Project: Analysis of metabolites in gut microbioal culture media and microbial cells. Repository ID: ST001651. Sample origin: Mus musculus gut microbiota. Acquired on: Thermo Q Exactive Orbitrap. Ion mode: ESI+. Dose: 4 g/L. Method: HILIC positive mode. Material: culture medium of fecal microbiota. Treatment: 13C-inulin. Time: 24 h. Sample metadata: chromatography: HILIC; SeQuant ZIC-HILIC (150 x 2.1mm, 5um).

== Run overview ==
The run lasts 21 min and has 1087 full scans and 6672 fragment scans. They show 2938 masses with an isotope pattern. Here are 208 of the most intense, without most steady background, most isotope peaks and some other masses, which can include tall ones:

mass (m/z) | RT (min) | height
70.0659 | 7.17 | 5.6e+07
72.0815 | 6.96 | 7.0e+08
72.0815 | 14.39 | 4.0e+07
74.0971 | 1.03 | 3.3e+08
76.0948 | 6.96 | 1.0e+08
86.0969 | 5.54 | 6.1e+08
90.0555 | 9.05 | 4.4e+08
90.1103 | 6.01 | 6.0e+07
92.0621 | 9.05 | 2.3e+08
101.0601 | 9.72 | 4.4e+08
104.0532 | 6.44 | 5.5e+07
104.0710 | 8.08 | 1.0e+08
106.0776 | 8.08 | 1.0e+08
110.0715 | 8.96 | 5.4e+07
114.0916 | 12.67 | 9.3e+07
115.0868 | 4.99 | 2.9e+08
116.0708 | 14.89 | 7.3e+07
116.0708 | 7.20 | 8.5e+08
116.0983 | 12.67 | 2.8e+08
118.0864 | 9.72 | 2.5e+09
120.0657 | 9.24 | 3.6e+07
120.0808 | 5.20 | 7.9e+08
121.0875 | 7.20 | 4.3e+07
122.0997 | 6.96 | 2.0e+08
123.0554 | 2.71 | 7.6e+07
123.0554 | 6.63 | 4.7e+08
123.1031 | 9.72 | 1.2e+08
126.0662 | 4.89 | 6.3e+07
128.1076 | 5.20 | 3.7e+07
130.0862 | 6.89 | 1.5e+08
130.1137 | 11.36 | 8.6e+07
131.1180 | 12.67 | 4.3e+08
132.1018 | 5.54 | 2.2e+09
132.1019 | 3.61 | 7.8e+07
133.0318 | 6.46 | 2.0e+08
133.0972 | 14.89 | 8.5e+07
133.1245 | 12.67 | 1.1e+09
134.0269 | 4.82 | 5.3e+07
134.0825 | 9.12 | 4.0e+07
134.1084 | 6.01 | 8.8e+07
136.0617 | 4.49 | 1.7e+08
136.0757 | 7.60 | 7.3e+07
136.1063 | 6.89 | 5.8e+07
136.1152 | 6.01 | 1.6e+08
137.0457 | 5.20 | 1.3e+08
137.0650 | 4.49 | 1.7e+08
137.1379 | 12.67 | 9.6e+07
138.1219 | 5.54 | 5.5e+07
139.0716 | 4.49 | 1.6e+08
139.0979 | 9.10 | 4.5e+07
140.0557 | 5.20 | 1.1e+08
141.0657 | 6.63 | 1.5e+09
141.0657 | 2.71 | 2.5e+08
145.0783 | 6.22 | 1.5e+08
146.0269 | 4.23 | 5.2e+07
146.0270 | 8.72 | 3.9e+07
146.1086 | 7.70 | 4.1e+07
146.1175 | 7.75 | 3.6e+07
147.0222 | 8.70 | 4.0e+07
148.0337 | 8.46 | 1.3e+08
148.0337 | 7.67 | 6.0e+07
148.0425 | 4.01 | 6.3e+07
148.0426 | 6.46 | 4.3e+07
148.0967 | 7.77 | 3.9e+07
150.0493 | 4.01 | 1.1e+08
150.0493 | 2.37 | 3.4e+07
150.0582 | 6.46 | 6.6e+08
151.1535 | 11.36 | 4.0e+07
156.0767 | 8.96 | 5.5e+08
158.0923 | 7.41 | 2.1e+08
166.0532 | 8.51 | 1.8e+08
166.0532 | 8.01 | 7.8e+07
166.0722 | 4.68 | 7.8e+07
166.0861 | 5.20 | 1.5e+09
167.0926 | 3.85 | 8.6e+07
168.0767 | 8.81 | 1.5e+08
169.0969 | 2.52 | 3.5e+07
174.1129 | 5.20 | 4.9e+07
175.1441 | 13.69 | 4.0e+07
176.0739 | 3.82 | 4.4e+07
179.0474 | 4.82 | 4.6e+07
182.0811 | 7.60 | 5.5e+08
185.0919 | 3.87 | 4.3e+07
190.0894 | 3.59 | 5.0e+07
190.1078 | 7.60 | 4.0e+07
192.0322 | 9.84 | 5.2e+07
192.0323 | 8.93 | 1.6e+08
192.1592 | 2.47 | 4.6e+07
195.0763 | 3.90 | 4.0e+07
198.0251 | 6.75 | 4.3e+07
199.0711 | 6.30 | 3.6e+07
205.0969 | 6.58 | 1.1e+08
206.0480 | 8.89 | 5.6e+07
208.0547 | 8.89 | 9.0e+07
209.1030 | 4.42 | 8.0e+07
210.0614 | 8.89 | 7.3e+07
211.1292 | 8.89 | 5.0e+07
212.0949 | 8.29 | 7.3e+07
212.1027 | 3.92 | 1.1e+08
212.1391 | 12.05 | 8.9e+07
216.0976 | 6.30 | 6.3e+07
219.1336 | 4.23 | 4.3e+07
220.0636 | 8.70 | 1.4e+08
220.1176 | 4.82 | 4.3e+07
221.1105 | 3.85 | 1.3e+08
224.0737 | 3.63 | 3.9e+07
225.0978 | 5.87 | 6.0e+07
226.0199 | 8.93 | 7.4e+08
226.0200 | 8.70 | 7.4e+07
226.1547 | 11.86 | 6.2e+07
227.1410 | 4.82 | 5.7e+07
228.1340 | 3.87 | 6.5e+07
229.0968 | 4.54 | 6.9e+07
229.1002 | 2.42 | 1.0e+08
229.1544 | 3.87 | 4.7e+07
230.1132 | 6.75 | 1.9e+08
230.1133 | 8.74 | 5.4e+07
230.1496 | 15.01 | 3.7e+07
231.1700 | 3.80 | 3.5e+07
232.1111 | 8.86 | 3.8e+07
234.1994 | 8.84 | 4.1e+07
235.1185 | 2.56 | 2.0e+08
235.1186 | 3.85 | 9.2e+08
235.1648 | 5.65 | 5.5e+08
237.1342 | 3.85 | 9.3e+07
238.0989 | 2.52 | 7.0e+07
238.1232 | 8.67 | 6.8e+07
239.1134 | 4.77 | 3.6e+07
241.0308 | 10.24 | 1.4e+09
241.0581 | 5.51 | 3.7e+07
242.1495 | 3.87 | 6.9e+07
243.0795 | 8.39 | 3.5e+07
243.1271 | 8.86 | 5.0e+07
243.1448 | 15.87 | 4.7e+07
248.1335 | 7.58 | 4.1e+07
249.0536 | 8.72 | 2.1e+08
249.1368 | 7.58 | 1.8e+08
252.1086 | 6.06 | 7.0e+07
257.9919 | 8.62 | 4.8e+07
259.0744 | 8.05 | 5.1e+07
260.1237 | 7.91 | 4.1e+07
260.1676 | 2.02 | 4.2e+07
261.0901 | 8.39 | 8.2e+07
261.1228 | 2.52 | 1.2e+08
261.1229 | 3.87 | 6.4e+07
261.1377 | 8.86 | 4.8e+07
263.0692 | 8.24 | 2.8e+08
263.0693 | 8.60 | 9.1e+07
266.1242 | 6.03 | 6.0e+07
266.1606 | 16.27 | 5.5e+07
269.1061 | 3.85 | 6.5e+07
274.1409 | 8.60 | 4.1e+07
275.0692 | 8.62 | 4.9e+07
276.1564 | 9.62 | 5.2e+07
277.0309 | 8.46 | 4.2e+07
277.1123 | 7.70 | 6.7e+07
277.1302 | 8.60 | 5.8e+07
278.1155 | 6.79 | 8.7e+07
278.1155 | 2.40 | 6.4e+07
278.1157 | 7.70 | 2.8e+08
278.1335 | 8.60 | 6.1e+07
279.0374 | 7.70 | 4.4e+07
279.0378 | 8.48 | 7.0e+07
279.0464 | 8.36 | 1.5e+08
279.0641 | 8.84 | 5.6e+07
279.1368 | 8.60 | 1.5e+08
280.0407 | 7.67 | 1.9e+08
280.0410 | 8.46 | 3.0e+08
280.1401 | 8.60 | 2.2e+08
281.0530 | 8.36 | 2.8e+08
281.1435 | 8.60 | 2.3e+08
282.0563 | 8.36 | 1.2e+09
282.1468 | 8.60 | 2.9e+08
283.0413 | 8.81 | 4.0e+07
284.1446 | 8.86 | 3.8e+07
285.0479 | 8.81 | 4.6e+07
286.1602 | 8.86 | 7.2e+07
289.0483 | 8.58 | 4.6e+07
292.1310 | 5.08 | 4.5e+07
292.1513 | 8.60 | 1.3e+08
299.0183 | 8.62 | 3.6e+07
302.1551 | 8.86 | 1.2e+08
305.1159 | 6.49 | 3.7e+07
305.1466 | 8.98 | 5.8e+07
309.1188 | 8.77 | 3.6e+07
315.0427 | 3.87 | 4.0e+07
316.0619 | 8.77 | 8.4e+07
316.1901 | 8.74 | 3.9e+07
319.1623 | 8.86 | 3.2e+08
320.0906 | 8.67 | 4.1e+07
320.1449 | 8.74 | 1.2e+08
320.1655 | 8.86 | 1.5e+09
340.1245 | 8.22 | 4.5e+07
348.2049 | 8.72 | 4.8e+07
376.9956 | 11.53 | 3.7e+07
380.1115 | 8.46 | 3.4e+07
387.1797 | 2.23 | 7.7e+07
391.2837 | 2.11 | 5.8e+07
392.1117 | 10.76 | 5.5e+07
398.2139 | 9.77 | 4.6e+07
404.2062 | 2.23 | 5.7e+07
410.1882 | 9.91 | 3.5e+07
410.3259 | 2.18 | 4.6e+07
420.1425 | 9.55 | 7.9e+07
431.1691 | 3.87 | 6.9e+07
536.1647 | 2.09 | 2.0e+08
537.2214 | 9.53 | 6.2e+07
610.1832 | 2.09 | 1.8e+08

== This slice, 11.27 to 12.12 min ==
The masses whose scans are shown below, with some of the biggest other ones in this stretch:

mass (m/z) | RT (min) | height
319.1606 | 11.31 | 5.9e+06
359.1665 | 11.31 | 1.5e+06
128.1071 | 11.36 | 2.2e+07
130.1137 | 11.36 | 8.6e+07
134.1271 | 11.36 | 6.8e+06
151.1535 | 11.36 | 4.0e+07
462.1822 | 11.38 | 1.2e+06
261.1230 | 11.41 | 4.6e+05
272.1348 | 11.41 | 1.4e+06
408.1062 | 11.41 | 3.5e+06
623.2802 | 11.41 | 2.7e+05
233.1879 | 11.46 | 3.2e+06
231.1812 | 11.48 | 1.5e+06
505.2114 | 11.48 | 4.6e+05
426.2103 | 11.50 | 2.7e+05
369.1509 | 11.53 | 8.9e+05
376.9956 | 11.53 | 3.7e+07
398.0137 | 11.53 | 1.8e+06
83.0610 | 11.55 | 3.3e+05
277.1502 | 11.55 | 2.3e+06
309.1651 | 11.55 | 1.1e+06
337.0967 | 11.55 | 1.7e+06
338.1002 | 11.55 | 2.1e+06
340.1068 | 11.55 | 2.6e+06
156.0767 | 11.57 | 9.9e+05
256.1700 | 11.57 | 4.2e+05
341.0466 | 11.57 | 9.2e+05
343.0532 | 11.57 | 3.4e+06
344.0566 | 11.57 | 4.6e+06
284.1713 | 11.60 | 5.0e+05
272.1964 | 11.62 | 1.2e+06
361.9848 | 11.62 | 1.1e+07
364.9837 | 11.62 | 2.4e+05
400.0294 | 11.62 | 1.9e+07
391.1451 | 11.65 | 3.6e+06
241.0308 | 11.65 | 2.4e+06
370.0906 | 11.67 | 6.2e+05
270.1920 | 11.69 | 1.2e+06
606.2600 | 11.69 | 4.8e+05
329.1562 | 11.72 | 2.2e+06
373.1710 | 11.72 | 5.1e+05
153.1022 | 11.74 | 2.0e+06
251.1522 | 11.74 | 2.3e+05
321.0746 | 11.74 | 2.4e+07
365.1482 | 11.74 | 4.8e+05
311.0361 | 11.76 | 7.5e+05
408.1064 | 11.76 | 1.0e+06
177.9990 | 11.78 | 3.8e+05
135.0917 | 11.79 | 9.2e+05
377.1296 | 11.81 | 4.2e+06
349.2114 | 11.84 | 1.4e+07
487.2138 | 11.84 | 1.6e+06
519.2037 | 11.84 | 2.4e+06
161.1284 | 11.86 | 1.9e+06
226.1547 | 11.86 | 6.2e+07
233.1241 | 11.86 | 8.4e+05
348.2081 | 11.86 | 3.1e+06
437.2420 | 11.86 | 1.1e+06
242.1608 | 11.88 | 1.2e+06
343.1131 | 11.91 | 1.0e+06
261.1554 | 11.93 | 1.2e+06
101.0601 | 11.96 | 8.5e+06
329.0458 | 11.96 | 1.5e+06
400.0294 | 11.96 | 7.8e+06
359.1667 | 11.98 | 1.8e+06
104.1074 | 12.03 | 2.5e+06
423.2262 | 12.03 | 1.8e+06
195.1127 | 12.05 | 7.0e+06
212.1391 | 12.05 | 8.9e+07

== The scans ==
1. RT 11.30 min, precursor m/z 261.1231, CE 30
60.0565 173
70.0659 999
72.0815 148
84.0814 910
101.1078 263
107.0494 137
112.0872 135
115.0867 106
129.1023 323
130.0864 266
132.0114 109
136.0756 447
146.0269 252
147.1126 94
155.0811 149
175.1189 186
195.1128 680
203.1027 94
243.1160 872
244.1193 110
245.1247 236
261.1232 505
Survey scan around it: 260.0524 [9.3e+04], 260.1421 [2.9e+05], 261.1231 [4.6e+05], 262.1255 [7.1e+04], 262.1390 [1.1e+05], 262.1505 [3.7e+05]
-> [M+H]+ of C14H16N2O3; a weak lead is cyclo(tyrosyl-prolyl), O=C1NC(Cc2ccc(O)cc2)C(=O)N2CCCC12 or something close to it. (p = 0.57).
Peak assignments:
- m/z 261.1232 C14H17N2O3+ precursor
- m/z 195.1128 C10H15N2O2+ (loss of C4H2O)
- m/z 155.0811 C7H11N2O2+ (loss of C7H6O)
- m/z 136.0756 C8H10NO+ (loss of C6H7NO2)
- m/z 130.0864 C6H12NO2+ (loss of C8H5NO)
- m/z 129.1023 C6H13N2O+ (loss of C8H4O2)
- m/z 115.0867 C5H11N2O+ (loss of C9H6O2)
- m/z 107.0494 C7H7O+ (loss of C7H10N2O2)
- m/z 84.0814 C5H10N+ (loss of C9H7NO3)
- m/z 72.0815 C4H10N+ (loss of C10H7NO3)
- m/z 70.0659 C4H8N+ (loss of C10H9NO3)

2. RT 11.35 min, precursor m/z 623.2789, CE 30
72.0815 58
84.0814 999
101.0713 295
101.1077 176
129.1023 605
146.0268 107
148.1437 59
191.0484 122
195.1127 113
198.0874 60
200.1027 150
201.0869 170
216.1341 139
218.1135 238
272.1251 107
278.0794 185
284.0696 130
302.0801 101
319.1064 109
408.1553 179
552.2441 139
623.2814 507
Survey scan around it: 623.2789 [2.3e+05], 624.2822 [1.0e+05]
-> Small ions: 101.1077 C5H13N2+, 101.0713 C4H9N2O+, 84.0814 C5H10N+, 72.0815 C4H10N+. Formula: undetermined. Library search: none.

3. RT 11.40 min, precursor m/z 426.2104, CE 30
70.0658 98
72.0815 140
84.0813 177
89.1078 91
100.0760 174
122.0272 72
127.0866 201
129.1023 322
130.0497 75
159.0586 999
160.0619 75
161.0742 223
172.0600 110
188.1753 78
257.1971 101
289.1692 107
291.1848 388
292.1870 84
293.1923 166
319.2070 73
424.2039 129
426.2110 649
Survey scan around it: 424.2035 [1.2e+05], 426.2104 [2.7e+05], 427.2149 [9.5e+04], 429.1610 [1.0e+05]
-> Small ions: 130.0497 C5H8NO3+, 100.0760 C5H10NO+, 89.1078 C4H13N2+, 84.0813 C5H10N+, 72.0815 C4H10N+, 70.0658 C4H8N+. Formula: undetermined. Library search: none.

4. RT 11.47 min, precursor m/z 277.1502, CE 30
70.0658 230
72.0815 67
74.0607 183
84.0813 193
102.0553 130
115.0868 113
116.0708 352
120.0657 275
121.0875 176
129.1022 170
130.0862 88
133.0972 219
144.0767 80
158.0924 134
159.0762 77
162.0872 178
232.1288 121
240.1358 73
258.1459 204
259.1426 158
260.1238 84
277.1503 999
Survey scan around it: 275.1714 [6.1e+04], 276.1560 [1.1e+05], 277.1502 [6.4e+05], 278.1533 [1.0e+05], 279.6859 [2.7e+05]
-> Likely formula C10H20N4O5 ([M+H]+, ion C10H21N4O5+). (p = 0.98). Class: Carboxylic acids and derivatives.
Peak assignments:
- m/z 277.1503 C10H21N4O5+ precursor
- m/z 260.1238 C10H18N3O5+ (loss of NH3)
- m/z 232.1288 C9H18N3O4+ (loss of CH3NO)
- m/z 162.0872 C5H12N3O3+ (loss of C5H9NO2)
- m/z 159.0762 C6H11N2O3+ (loss of C4H10N2O2)
- m/z 158.0924 C6H12N3O2+ (loss of C4H9NO3)
- m/z 144.0767 C5H10N3O2+ (loss of C5H11NO3)
- m/z 133.0972 C5H13N2O2+ (loss of C5H8N2O3)
- m/z 130.0862 C6H12NO2+ (loss of C4H9N3O3)
- m/z 129.1022 C6H13N2O+ (loss of C4H8N2O4)
- m/z 120.0657 C4H10NO3+ (loss of C6H11N3O2)
- m/z 116.0708 C5H10NO2+ (loss of C5H11N3O3)
- m/z 115.0868 C5H11N2O+ (loss of C5H10N2O4)
- m/z 102.0553 C4H8NO2+ (loss of C6H13N3O3)
- m/z 84.0813 C5H10N+ (loss of C5H11N3O5)
- m/z 74.0607 C3H8NO+
- m/z 72.0815 C4H10N+
- m/z 70.0658 C4H8N+
Candidates for C10H20N4O5 [M+H]+, with the chance of each:
- CC(O)C(NC(N)=NCCCC(N)C(=O)O)C(=O)O (in silico) (0.21)
- not listed (0.79)

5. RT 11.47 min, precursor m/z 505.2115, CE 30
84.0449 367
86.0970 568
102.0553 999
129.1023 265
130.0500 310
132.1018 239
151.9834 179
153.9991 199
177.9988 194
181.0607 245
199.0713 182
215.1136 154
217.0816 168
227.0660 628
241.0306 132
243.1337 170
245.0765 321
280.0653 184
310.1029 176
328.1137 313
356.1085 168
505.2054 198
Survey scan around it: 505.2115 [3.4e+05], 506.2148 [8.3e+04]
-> Likely formula C20H32N4O11 ([M+H]+, ion C20H33N4O11+). (p = 0.92). Class: Polypeptides.
Peak assignments:
- m/z 356.1085 C14H18N3O8+ (loss of C6H15NO3)
- m/z 328.1137 C13H18N3O7+ (loss of C7H15NO4)
- m/z 310.1029 C13H16N3O6+ (loss of C7H17NO5)
- m/z 245.0765 C9H13N2O6+
- m/z 243.1337 C11H19N2O4+
- m/z 241.0306 C5H9N2O9+
- m/z 227.0660 C9H11N2O5+
- m/z 217.0816 C8H13N2O5+
- m/z 215.1136 C8H15N4O3+
- m/z 199.0713 C8H11N2O4+
- m/z 181.0607 C8H9N2O3+
- m/z 177.9988 C4H4NO7+
- m/z 153.9991 C2H4NO7+
- m/z 151.9834 C2H2NO7+
- m/z 132.1018 C6H14NO2+
- m/z 130.0500 C5H8NO3+
- m/z 129.1023 C6H13N2O+
- m/z 102.0553 C4H8NO2+
- m/z 86.0970 C5H12N+
- m/z 84.0449 C4H6NO+

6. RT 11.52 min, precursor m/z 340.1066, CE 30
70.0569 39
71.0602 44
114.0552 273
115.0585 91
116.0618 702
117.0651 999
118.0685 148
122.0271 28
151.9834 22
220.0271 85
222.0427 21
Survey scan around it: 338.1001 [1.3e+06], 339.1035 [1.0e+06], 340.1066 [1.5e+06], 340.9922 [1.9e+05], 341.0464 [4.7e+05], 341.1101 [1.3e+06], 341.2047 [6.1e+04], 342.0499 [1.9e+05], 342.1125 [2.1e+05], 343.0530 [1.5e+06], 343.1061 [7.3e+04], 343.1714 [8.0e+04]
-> Small ions: 114.0552 C5H8NO2+. Formula: undetermined. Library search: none.

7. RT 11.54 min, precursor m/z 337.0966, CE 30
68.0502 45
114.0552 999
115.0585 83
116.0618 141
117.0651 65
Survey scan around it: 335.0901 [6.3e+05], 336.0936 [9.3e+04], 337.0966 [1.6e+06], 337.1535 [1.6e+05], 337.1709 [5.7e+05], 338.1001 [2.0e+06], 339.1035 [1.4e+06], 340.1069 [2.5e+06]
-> Small ions: 114.0552 C5H8NO2+. Formula: undetermined. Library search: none.

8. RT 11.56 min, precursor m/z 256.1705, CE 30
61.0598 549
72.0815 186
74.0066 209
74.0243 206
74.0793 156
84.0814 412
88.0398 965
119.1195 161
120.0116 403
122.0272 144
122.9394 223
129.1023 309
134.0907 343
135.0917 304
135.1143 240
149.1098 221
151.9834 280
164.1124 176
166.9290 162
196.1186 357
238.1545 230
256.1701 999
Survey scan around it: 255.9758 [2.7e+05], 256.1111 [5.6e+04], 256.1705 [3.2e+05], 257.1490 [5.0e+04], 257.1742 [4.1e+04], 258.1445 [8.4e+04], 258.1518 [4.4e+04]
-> Small ions: 84.0814 C5H10N+, 72.0815 C4H10N+. Formula: undetermined. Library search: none. The spectrum may be mixed.

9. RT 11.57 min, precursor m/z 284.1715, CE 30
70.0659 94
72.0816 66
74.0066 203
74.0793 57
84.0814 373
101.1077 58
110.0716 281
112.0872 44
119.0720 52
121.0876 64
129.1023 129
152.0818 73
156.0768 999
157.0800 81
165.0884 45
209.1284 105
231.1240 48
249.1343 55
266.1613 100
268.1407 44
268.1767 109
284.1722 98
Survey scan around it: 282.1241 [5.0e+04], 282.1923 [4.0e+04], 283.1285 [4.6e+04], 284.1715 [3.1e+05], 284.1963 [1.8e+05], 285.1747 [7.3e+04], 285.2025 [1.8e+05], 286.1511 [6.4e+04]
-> Likely formula C12H21N5O3 ([M+H]+, ion C12H22N5O3+). (p = 0.75). Class: Carboxylic acids and derivatives.
Peak assignments:
- m/z 284.1722 C12H22N5O3+ precursor
- m/z 268.1407 C11H18N5O3+ (loss of CH4)
- m/z 266.1613 C12H20N5O2+ (loss of H2O)
- m/z 249.1343 C12H17N4O2+ (loss of H2O + NH3)
- m/z 231.1240 C12H15N4O+ (loss of 2 H2O + NH3)
- m/z 209.1284 C11H17N2O2+ (loss of CH5N3O)
- m/z 156.0768 C6H10N3O2+ (loss of C6H12N2O)
- m/z 152.0818 C7H10N3O+ (loss of C5H12N2O2)
- m/z 129.1023 C6H13N2O+ (loss of C6H9N3O2)
- m/z 112.0872 C5H10N3+ (loss of C7H12N2O3)
- m/z 110.0716 C5H8N3+ (loss of C7H14N2O3)
- m/z 101.1077 C5H13N2+ (loss of C7H9N3O3)
- m/z 84.0814 C5H10N+
- m/z 72.0816 C4H10N+
- m/z 70.0659 C4H8N+
Candidates for C12H21N5O3 [M+H]+, with the chance of each:
- lysylhistidine, NCCCCC(N)C(=O)NC(Cc1cnc[nH]1)C(=O)O (0.48)
- not listed (0.52)

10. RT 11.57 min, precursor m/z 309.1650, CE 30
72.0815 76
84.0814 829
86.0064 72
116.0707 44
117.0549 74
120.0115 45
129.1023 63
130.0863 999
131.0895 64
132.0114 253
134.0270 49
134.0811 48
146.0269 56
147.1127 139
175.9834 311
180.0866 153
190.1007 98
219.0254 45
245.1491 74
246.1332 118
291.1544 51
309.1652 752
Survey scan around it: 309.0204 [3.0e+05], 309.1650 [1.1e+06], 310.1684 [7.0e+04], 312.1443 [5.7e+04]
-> Likely formula C12H24N2O7 ([M+H]+, ion C12H25N2O7+). (p = 0.97). Class: Carboxylic acids and derivatives.
Peak assignments:
- m/z 309.1652 C12H25N2O7+ precursor
- m/z 291.1544 C12H23N2O6+ (loss of H2O)
- m/z 246.1332 C11H20NO5+ (loss of CH5NO2)
- m/z 245.1491 C11H21N2O4+ (loss of CH2O2 + H2O)
- m/z 180.0866 C6H14NO5+ (loss of C6H11NO2)
- m/z 147.1127 C6H15N2O2+ (loss of C6H10O5)
- m/z 134.0811 C5H12NO3+ (loss of C7H13NO4)
- m/z 130.0863 C6H12NO2+ (loss of C6H13NO5)
- m/z 129.1023 C6H13N2O+ (loss of C6H12O6)
- m/z 117.0549 C5H9O3+ (loss of C7H16N2O4)
- m/z 116.0707 C5H10NO2+ (loss of C7H15NO5)
- m/z 84.0814 C5H10N+
- m/z 72.0815 C4H10N+

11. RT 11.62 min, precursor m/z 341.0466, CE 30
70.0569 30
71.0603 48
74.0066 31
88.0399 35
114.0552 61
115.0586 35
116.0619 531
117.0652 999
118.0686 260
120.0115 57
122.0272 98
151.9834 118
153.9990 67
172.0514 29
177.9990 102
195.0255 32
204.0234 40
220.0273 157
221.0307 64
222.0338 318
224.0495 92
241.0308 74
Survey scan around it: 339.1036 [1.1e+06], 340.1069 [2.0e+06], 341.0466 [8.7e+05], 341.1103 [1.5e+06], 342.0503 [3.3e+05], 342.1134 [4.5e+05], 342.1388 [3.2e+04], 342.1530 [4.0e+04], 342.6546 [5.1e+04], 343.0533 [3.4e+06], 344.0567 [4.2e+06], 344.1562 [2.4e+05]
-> Small ions: 117.0652 C4H9N2O2+, 114.0552 C5H8NO2+. Formula: undetermined. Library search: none. The spectrum may be mixed.

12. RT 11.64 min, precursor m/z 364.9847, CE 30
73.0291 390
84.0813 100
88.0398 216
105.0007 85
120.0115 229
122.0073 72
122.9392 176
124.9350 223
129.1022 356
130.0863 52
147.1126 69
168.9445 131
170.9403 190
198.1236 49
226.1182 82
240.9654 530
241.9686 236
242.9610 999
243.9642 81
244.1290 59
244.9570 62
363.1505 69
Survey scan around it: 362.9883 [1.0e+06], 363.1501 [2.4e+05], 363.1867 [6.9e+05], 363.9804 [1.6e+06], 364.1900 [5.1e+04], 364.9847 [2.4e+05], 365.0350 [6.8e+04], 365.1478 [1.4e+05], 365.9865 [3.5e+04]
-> Small ions: 147.1126 C6H15N2O2+, 88.0398 C3H6NO2+, 84.0813 C5H10N+, 73.0291 C3H5O2+. Formula: undetermined. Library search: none. The spectrum may be mixed.

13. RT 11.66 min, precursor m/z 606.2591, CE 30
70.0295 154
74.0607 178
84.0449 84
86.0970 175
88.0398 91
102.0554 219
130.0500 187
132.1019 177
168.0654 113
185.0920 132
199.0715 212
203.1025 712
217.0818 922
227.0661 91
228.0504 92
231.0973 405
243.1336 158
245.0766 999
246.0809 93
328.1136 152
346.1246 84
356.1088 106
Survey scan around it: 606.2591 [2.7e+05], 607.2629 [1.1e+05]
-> Likely formula C24H39N5O13 ([M+H]+, ion C24H40N5O13+). (p = 0.93).
Peak assignments:
- m/z 356.1088 C14H18N3O8+
- m/z 346.1246 C13H20N3O8+
- m/z 328.1136 C13H18N3O7+
- m/z 245.0766 C9H13N2O6+
- m/z 243.1336 C11H19N2O4+
- m/z 231.0973 C9H15N2O5+
- m/z 228.0504 C9H10NO6+
- m/z 227.0661 C9H11N2O5+
- m/z 217.0818 C8H13N2O5+
- m/z 203.1025 C8H15N2O4+
- m/z 199.0715 C8H11N2O4+
- m/z 185.0920 C8H13N2O3+
- m/z 168.0654 C8H10NO3+
- m/z 132.1019 C6H14NO2+
- m/z 130.0500 C5H8NO3+
- m/z 102.0554 C4H8NO2+
- m/z 88.0398 C3H6NO2+
- m/z 86.0970 C5H12N+
- m/z 84.0449 C4H6NO+
- m/z 74.0607 C3H8NO+
- m/z 70.0295 C3H4NO+

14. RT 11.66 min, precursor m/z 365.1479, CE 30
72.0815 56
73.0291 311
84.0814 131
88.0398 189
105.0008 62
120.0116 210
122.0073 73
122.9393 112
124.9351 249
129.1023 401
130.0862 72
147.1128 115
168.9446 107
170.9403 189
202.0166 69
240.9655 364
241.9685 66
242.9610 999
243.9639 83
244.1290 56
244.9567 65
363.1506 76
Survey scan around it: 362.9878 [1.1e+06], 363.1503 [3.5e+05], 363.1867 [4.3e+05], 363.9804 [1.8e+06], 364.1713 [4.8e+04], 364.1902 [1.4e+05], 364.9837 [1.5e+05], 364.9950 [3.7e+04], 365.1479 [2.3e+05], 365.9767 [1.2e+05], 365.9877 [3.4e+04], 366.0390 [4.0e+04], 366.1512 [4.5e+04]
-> Small ions: 147.1128 C6H15N2O2+, 88.0398 C3H6NO2+, 84.0814 C5H10N+, 73.0291 C3H5O2+, 72.0815 C4H10N+. Formula: undetermined. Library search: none.

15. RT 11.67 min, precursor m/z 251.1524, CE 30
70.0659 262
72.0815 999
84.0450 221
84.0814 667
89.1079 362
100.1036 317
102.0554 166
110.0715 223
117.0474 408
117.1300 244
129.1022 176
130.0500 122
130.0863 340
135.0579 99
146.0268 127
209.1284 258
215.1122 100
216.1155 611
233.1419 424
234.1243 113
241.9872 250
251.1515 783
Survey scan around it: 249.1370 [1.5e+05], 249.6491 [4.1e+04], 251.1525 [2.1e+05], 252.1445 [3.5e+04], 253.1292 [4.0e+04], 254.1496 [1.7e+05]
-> Mass differences fit H2O to 233.1419, H2O + NH3 to 216.1155. Small ions: 110.0715 C5H8N3+, 102.0554 C4H8NO2+, 89.1079 C4H13N2+, 84.0814 C5H10N+, 84.0450 C4H6NO+, 72.0815 C4H10N+, 70.0659 C4H8N+. Formula: undetermined. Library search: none.

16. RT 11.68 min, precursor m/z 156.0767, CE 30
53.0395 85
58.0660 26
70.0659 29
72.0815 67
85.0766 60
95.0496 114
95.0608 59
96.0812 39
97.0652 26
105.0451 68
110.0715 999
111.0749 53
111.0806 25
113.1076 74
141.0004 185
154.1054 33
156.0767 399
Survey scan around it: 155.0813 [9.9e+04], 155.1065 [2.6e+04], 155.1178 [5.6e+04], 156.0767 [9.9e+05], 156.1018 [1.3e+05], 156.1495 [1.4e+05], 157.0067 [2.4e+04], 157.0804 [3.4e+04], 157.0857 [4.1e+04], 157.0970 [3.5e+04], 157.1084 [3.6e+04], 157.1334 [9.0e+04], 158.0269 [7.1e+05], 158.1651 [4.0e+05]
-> Likely formula C6H9N3O2 ([M+H]+, ion C6H10N3O2+). (p = 0.99).
Peak assignments:
- m/z 156.0767 C6H10N3O2+ precursor
- m/z 110.0715 C5H8N3+ (loss of CH2O2)
- m/z 95.0608 C5H7N2+ (loss of CH3NO2)
- m/z 85.0766 C4H9N2+ (loss of C2HNO2)
- m/z 72.0815 C4H10N+ (loss of C2N2O2)
- m/z 53.0395 C4H5+ (loss of C2H5N3O2)
Candidates for C6H9N3O2 [M+H]+, with the chance of each:
- histidine, NC(Cc1c[nH]cn1)C(=O)O (0.15)
- not listed (0.85)

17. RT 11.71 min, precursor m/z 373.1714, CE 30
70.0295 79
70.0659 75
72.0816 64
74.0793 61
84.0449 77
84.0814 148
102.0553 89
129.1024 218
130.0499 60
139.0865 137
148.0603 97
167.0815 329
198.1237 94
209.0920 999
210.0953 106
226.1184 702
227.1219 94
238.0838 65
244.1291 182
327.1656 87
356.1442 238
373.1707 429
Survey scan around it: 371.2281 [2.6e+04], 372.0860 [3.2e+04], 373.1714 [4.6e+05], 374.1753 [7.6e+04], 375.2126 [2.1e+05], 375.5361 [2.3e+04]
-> Likely formula C15H24N4O7 ([M+H]+, ion C15H25N4O7+). (p = 0.83).
Peak assignments:
- m/z 373.1707 C15H25N4O7+ precursor
- m/z 356.1442 C15H22N3O7+ (loss of NH3)
- m/z 327.1656 C14H23N4O5+ (loss of CH2O2)
- m/z 244.1291 C10H18N3O4+ (loss of C5H7NO3)
- m/z 226.1184 C10H16N3O3+ (loss of C5H9NO4)
- m/z 209.0920 C10H13N2O3+ (loss of C5H12N2O4)
- m/z 198.1237 C9H16N3O2+ (loss of C6H9NO5)
- m/z 167.0815 C8H11N2O2+
- m/z 148.0603 C5H10NO4+
- m/z 139.0865 C7H11N2O+
- m/z 130.0499 C5H8NO3+
- m/z 129.1024 C6H13N2O+
- m/z 102.0553 C4H8NO2+
- m/z 84.0814 C5H10N+
- m/z 84.0449 C4H6NO+
- m/z 72.0816 C4H10N+
- m/z 70.0659 C4H8N+
- m/z 70.0295 C3H4NO+

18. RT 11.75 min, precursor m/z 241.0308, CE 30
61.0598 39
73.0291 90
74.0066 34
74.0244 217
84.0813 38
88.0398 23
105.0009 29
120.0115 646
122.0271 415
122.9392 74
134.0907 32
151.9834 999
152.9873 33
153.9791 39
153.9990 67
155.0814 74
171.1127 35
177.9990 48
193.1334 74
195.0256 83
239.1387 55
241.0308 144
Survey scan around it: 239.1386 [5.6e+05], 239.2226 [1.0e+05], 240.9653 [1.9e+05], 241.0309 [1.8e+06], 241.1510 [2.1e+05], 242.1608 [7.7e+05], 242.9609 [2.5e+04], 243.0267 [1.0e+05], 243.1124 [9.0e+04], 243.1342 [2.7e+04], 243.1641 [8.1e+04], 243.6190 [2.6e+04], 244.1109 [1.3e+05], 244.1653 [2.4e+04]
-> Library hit: Cystine; C6H12N2O4S2; [M+H]+; NC(CSSCC(N)C(=O)O)C(=O)O. Class: Organic acids and derivatives > Carboxylic acids and derivatives.
Peak assignments:
- m/z 241.0308 C6H13N2O4S2+ precursor
- m/z 195.0256 C5H11N2O2S2+ (loss of CH2O2)
- m/z 177.9990 C5H8NO2S2+ (loss of CH5NO2)
- m/z 153.9990 C3H8NO2S2+ (loss of C3H5NO2)
- m/z 151.9834 C3H6NO2S2+ (loss of C3H7NO2)
- m/z 122.0271 C3H8NO2S+ (loss of C3H5NO2S)
- m/z 120.0115 C3H6NO2S+ (loss of C3H7NO2S)
- m/z 88.0398 C3H6NO2+ (loss of C3H7NO2S2)
- m/z 74.0244 C2H4NO2+ (loss of C4H9NO2S2)
- m/z 74.0066 C2H4NS+ (loss of C4H9NO4S)

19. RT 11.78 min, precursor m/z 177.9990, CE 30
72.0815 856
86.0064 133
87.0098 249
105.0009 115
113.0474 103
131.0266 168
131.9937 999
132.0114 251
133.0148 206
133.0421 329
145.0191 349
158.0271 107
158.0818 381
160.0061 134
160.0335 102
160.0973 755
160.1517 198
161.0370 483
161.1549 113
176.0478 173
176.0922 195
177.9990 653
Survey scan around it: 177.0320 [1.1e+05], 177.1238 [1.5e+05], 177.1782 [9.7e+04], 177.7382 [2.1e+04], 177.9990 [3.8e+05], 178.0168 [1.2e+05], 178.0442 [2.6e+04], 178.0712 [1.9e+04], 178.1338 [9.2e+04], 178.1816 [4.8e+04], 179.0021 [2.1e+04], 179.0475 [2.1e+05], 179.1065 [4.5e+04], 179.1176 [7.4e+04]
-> Best ion formula, uncertain: C5H8NO2S2+. Some main peaks are unassigned, so the spectrum may be mixed.

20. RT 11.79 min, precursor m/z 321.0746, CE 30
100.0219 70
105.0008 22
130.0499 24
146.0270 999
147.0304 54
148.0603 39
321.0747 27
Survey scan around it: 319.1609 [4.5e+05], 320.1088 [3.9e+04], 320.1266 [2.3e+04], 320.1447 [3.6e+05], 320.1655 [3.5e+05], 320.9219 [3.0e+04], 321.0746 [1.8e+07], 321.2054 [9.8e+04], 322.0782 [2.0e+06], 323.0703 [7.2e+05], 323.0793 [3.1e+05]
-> Likely formula C11H16N2O7S ([M+H]+, ion C11H17N2O7S+). (p = 0.98). Class: Carboxylic acids and derivatives.
Peak assignments:
- m/z 321.0747 C11H17N2O7S+ precursor
- m/z 146.0270 C5H8NO2S+ (loss of C6H9NO5)
- m/z 100.0219 C4H6NS+
Candidates for C11H16N2O7S [M+H]+, with the chance of each:
- CC1(C(=O)NC(CCC(=O)O)C(=O)O)NC(C(=O)O)CS1 (in silico) (0.11)
- O=C(O)CCC(NC(=O)C1CSCC(C(=O)O)N1)C(=O)O (in silico) (0.06)
- not listed (0.83)

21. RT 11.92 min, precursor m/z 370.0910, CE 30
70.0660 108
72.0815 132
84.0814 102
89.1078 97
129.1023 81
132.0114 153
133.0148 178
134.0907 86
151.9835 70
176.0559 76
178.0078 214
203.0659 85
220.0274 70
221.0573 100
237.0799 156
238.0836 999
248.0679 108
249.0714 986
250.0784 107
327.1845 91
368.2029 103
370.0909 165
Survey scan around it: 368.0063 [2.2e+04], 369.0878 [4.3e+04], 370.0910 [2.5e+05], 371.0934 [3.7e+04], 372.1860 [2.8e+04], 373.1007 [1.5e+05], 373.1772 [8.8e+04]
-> Small ions: 89.1078 C4H13N2+, 84.0814 C5H10N+, 72.0815 C4H10N+, 70.0660 C4H8N+. Formula: undetermined. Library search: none.

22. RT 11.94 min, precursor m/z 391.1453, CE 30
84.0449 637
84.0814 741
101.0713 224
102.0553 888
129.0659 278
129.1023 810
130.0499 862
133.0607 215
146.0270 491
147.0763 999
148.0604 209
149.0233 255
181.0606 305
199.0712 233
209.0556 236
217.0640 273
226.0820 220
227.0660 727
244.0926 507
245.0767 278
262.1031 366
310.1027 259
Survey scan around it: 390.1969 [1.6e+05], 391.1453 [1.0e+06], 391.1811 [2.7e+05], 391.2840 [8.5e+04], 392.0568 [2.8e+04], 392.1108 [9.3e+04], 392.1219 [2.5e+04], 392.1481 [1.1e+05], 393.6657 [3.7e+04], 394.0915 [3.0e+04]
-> [M+H]+ of C14H22N4O9; a weak lead is Glu-Asp-Gln, NC(=O)CCC(NC(=O)C(CC(=O)O)NC(=O)C(N)CCC(=O)O)C(=O)O or something close to it. (p = 0.52).
Peak assignments:
- m/z 310.1027 C13H16N3O6+
- m/z 262.1031 C9H16N3O6+ (loss of C5H7NO3)
- m/z 245.0767 C9H13N2O6+ (loss of C5H10N2O3)
- m/z 244.0926 C9H14N3O5+ (loss of C5H9NO4)
- m/z 227.0660 C9H11N2O5+ (loss of C5H12N2O4)
- m/z 226.0820 C9H12N3O4+ (loss of C5H11NO5)
- m/z 209.0556 C9H9N2O4+ (loss of C5H14N2O5)
- m/z 199.0712 C8H11N2O4+ (loss of C6H12N2O5)
- m/z 181.0606 C8H9N2O3+
- m/z 149.0233 C8H5O3+
- m/z 148.0604 C5H10NO4+
- m/z 147.0763 C5H11N2O3+
- m/z 133.0607 C4H9N2O3+
- m/z 130.0499 C5H8NO3+
- m/z 129.1023 C6H13N2O+
- m/z 129.0659 C5H9N2O2+
- m/z 102.0553 C4H8NO2+
- m/z 101.0713 C4H9N2O+
- m/z 84.0814 C5H10N+
- m/z 84.0449 C4H6NO+
Candidates for C14H22N4O9 [M+H]+, with the chance of each:
- Glu-Asp-Gln, NC(=O)CCC(NC(=O)C(CC(=O)O)NC(=O)C(N)CCC(=O)O)C(=O)O (0.14)
- not listed (0.86)

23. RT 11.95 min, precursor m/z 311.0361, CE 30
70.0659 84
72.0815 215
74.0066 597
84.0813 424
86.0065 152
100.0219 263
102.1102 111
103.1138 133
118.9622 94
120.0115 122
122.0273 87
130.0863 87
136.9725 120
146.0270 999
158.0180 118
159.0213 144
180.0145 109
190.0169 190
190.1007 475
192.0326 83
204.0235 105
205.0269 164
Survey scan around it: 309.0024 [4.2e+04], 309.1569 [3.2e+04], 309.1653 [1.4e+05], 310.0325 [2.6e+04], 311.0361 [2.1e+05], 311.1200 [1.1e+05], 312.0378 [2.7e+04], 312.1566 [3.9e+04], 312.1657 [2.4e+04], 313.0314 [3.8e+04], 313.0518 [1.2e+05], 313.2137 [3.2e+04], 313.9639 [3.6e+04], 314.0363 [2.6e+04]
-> Likely formula C9H14N2O6S2 ([M+H]+, ion C9H15N2O6S2+). (p = 0.84). Class: Carboxylic acids and derivatives. This scan alone may not settle the call.
Peak assignments:
- m/z 192.0326 C6H10NO4S+ (loss of C3H5NO2S)
- m/z 190.0169 C6H8NO4S+ (loss of C3H7NO2S)
- m/z 180.0145 C5H10NO2S2+ (loss of C4H5NO4)
- m/z 146.0270 C5H8NO2S+ (loss of C4H7NO4S)
- m/z 136.9725 C3H5O2S2+ (loss of C6H10N2O4)
- m/z 130.0863 C6H12NO2+ (loss of C3H3NO4S2)
- m/z 122.0273 C3H8NO2S+ (loss of C6H7NO4S)
- m/z 120.0115 C3H6NO2S+ (loss of C6H9NO4S)
- m/z 118.9622 C3H3OS2+ (loss of C6H12N2O5)
- m/z 100.0219 C4H6NS+
- m/z 86.0065 C3H4NS+
- m/z 84.0813 C5H10N+
- m/z 74.0066 C2H4NS+
- m/z 72.0815 C4H10N+
- m/z 70.0659 C4H8N+
Candidates for C9H14N2O6S2 [M+H]+, with the chance of each:
- NC(CSCC1(C(=O)O)NC(C(=O)O)CS1)C(=O)O (in silico) (0.09)
- CC(=O)C(=O)C(SSCC(N)C(=O)O)C(N)C(=O)O (0.04)
- NC(CSC=C(SCC(N)C(=O)O)C(=O)O)C(=O)O (in silico) (0.04)
- not listed (0.83)

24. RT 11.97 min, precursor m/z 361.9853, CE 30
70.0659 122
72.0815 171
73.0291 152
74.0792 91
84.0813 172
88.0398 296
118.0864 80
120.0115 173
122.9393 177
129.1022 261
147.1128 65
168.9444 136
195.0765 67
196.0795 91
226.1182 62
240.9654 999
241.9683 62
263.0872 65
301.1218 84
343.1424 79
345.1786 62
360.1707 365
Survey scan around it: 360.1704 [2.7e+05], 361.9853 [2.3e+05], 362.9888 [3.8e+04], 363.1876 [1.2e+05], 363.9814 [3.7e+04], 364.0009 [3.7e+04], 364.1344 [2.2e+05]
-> Small ions: 147.1128 C6H15N2O2+, 118.0864 C5H12NO2+, 88.0398 C3H6NO2+, 84.0813 C5H10N+, 73.0291 C3H5O2+, 72.0815 C4H10N+, 70.0659 C4H8N+. Formula: undetermined. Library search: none.

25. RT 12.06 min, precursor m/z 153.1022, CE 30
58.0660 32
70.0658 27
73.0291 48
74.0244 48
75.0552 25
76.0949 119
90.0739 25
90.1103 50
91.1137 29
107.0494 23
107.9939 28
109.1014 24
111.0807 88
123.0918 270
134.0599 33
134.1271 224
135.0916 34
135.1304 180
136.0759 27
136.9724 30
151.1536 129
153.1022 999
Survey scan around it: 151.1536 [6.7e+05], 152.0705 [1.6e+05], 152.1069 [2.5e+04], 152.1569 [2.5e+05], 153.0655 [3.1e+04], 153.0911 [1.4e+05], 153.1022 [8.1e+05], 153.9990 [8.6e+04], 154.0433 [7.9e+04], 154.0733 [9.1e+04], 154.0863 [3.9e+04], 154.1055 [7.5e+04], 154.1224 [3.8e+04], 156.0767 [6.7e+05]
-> Likely formula C8H12N2O ([M+H]+, ion C8H13N2O+).

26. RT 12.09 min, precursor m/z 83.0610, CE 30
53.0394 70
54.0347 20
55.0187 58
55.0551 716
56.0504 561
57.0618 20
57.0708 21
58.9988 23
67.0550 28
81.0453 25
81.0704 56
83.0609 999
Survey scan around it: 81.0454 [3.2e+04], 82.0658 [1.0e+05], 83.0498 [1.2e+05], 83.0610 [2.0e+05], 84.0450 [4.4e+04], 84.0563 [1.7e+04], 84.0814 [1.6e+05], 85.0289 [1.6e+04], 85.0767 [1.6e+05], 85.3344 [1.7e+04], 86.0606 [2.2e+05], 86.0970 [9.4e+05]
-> Best ion formula, uncertain: C4H7N2+.

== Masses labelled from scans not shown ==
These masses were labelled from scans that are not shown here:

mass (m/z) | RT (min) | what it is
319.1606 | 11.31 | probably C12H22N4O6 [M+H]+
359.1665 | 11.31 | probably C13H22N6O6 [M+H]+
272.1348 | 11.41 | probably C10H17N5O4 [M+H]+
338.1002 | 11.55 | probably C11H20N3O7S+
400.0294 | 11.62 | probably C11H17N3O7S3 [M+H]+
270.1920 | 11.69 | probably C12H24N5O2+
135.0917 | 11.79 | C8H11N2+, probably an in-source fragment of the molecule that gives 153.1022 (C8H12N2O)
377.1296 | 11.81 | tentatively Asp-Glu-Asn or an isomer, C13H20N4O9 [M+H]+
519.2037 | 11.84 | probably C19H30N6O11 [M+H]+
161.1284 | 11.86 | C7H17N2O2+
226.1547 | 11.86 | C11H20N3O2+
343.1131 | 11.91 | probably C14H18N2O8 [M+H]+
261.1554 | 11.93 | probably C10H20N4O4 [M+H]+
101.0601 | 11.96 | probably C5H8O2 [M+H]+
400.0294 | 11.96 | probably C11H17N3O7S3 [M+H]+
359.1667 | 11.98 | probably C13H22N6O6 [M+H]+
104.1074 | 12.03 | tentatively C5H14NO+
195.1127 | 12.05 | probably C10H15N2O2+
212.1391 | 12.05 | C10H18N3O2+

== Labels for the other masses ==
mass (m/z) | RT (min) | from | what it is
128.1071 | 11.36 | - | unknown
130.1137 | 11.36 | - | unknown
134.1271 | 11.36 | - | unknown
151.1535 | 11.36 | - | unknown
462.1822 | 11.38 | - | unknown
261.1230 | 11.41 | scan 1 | tentatively cyclo(tyrosyl-prolyl) or an isomer, C14H16N2O3 [M+H]+
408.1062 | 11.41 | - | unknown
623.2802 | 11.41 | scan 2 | unknown
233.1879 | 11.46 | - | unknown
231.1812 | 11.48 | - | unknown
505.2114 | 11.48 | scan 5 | probably C20H32N4O11 [M+H]+
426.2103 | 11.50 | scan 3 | unknown
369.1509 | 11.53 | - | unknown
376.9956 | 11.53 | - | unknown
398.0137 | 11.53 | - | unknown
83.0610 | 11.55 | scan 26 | tentatively C4H7N2+
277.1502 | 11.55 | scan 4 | probably C10H20N4O5 [M+H]+
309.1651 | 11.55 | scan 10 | probably C12H24N2O7 [M+H]+
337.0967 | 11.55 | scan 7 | unknown
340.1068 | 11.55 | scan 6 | unknown
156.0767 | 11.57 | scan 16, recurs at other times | probably C6H9N3O2 [M+H]+ (perhaps background, or a peak's tail)
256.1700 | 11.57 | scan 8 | unknown
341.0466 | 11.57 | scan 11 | unknown
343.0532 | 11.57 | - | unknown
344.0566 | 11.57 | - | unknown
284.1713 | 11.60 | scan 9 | probably C12H21N5O3 [M+H]+
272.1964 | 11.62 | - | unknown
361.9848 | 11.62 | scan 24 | unknown
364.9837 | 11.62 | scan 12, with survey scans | probably an isotope peak of 361.9848
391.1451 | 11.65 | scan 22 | tentatively Glu-Asp-Gln or an isomer, C14H22N4O9 [M+H]+
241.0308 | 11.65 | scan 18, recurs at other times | putatively Cystine, C6H12N2O4S2 [M+H]+ (perhaps background, or a peak's tail)
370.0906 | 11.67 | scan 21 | unknown
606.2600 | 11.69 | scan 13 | probably C24H39N5O13 [M+H]+
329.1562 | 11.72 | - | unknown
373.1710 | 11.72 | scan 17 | probably C15H24N4O7 [M+H]+
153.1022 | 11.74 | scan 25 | probably C8H12N2O [M+H]+
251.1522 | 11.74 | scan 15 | unknown
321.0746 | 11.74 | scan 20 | probably C11H16N2O7S [M+H]+
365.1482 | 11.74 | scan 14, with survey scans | probably an isotope peak of 363.1504
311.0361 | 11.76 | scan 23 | probably C9H14N2O6S2 [M+H]+
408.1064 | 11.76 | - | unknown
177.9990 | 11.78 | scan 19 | tentatively C5H8NO2S2+ (the spectrum may be mixed)
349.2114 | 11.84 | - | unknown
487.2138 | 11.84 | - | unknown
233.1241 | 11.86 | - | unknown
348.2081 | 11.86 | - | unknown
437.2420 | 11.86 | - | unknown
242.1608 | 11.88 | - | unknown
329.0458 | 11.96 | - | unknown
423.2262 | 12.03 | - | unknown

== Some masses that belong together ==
- At 11.74 min, 2 masses probably come from one molecule, C8H12N2O: 153.1022 [M+H]+ and 135.0917 fragment.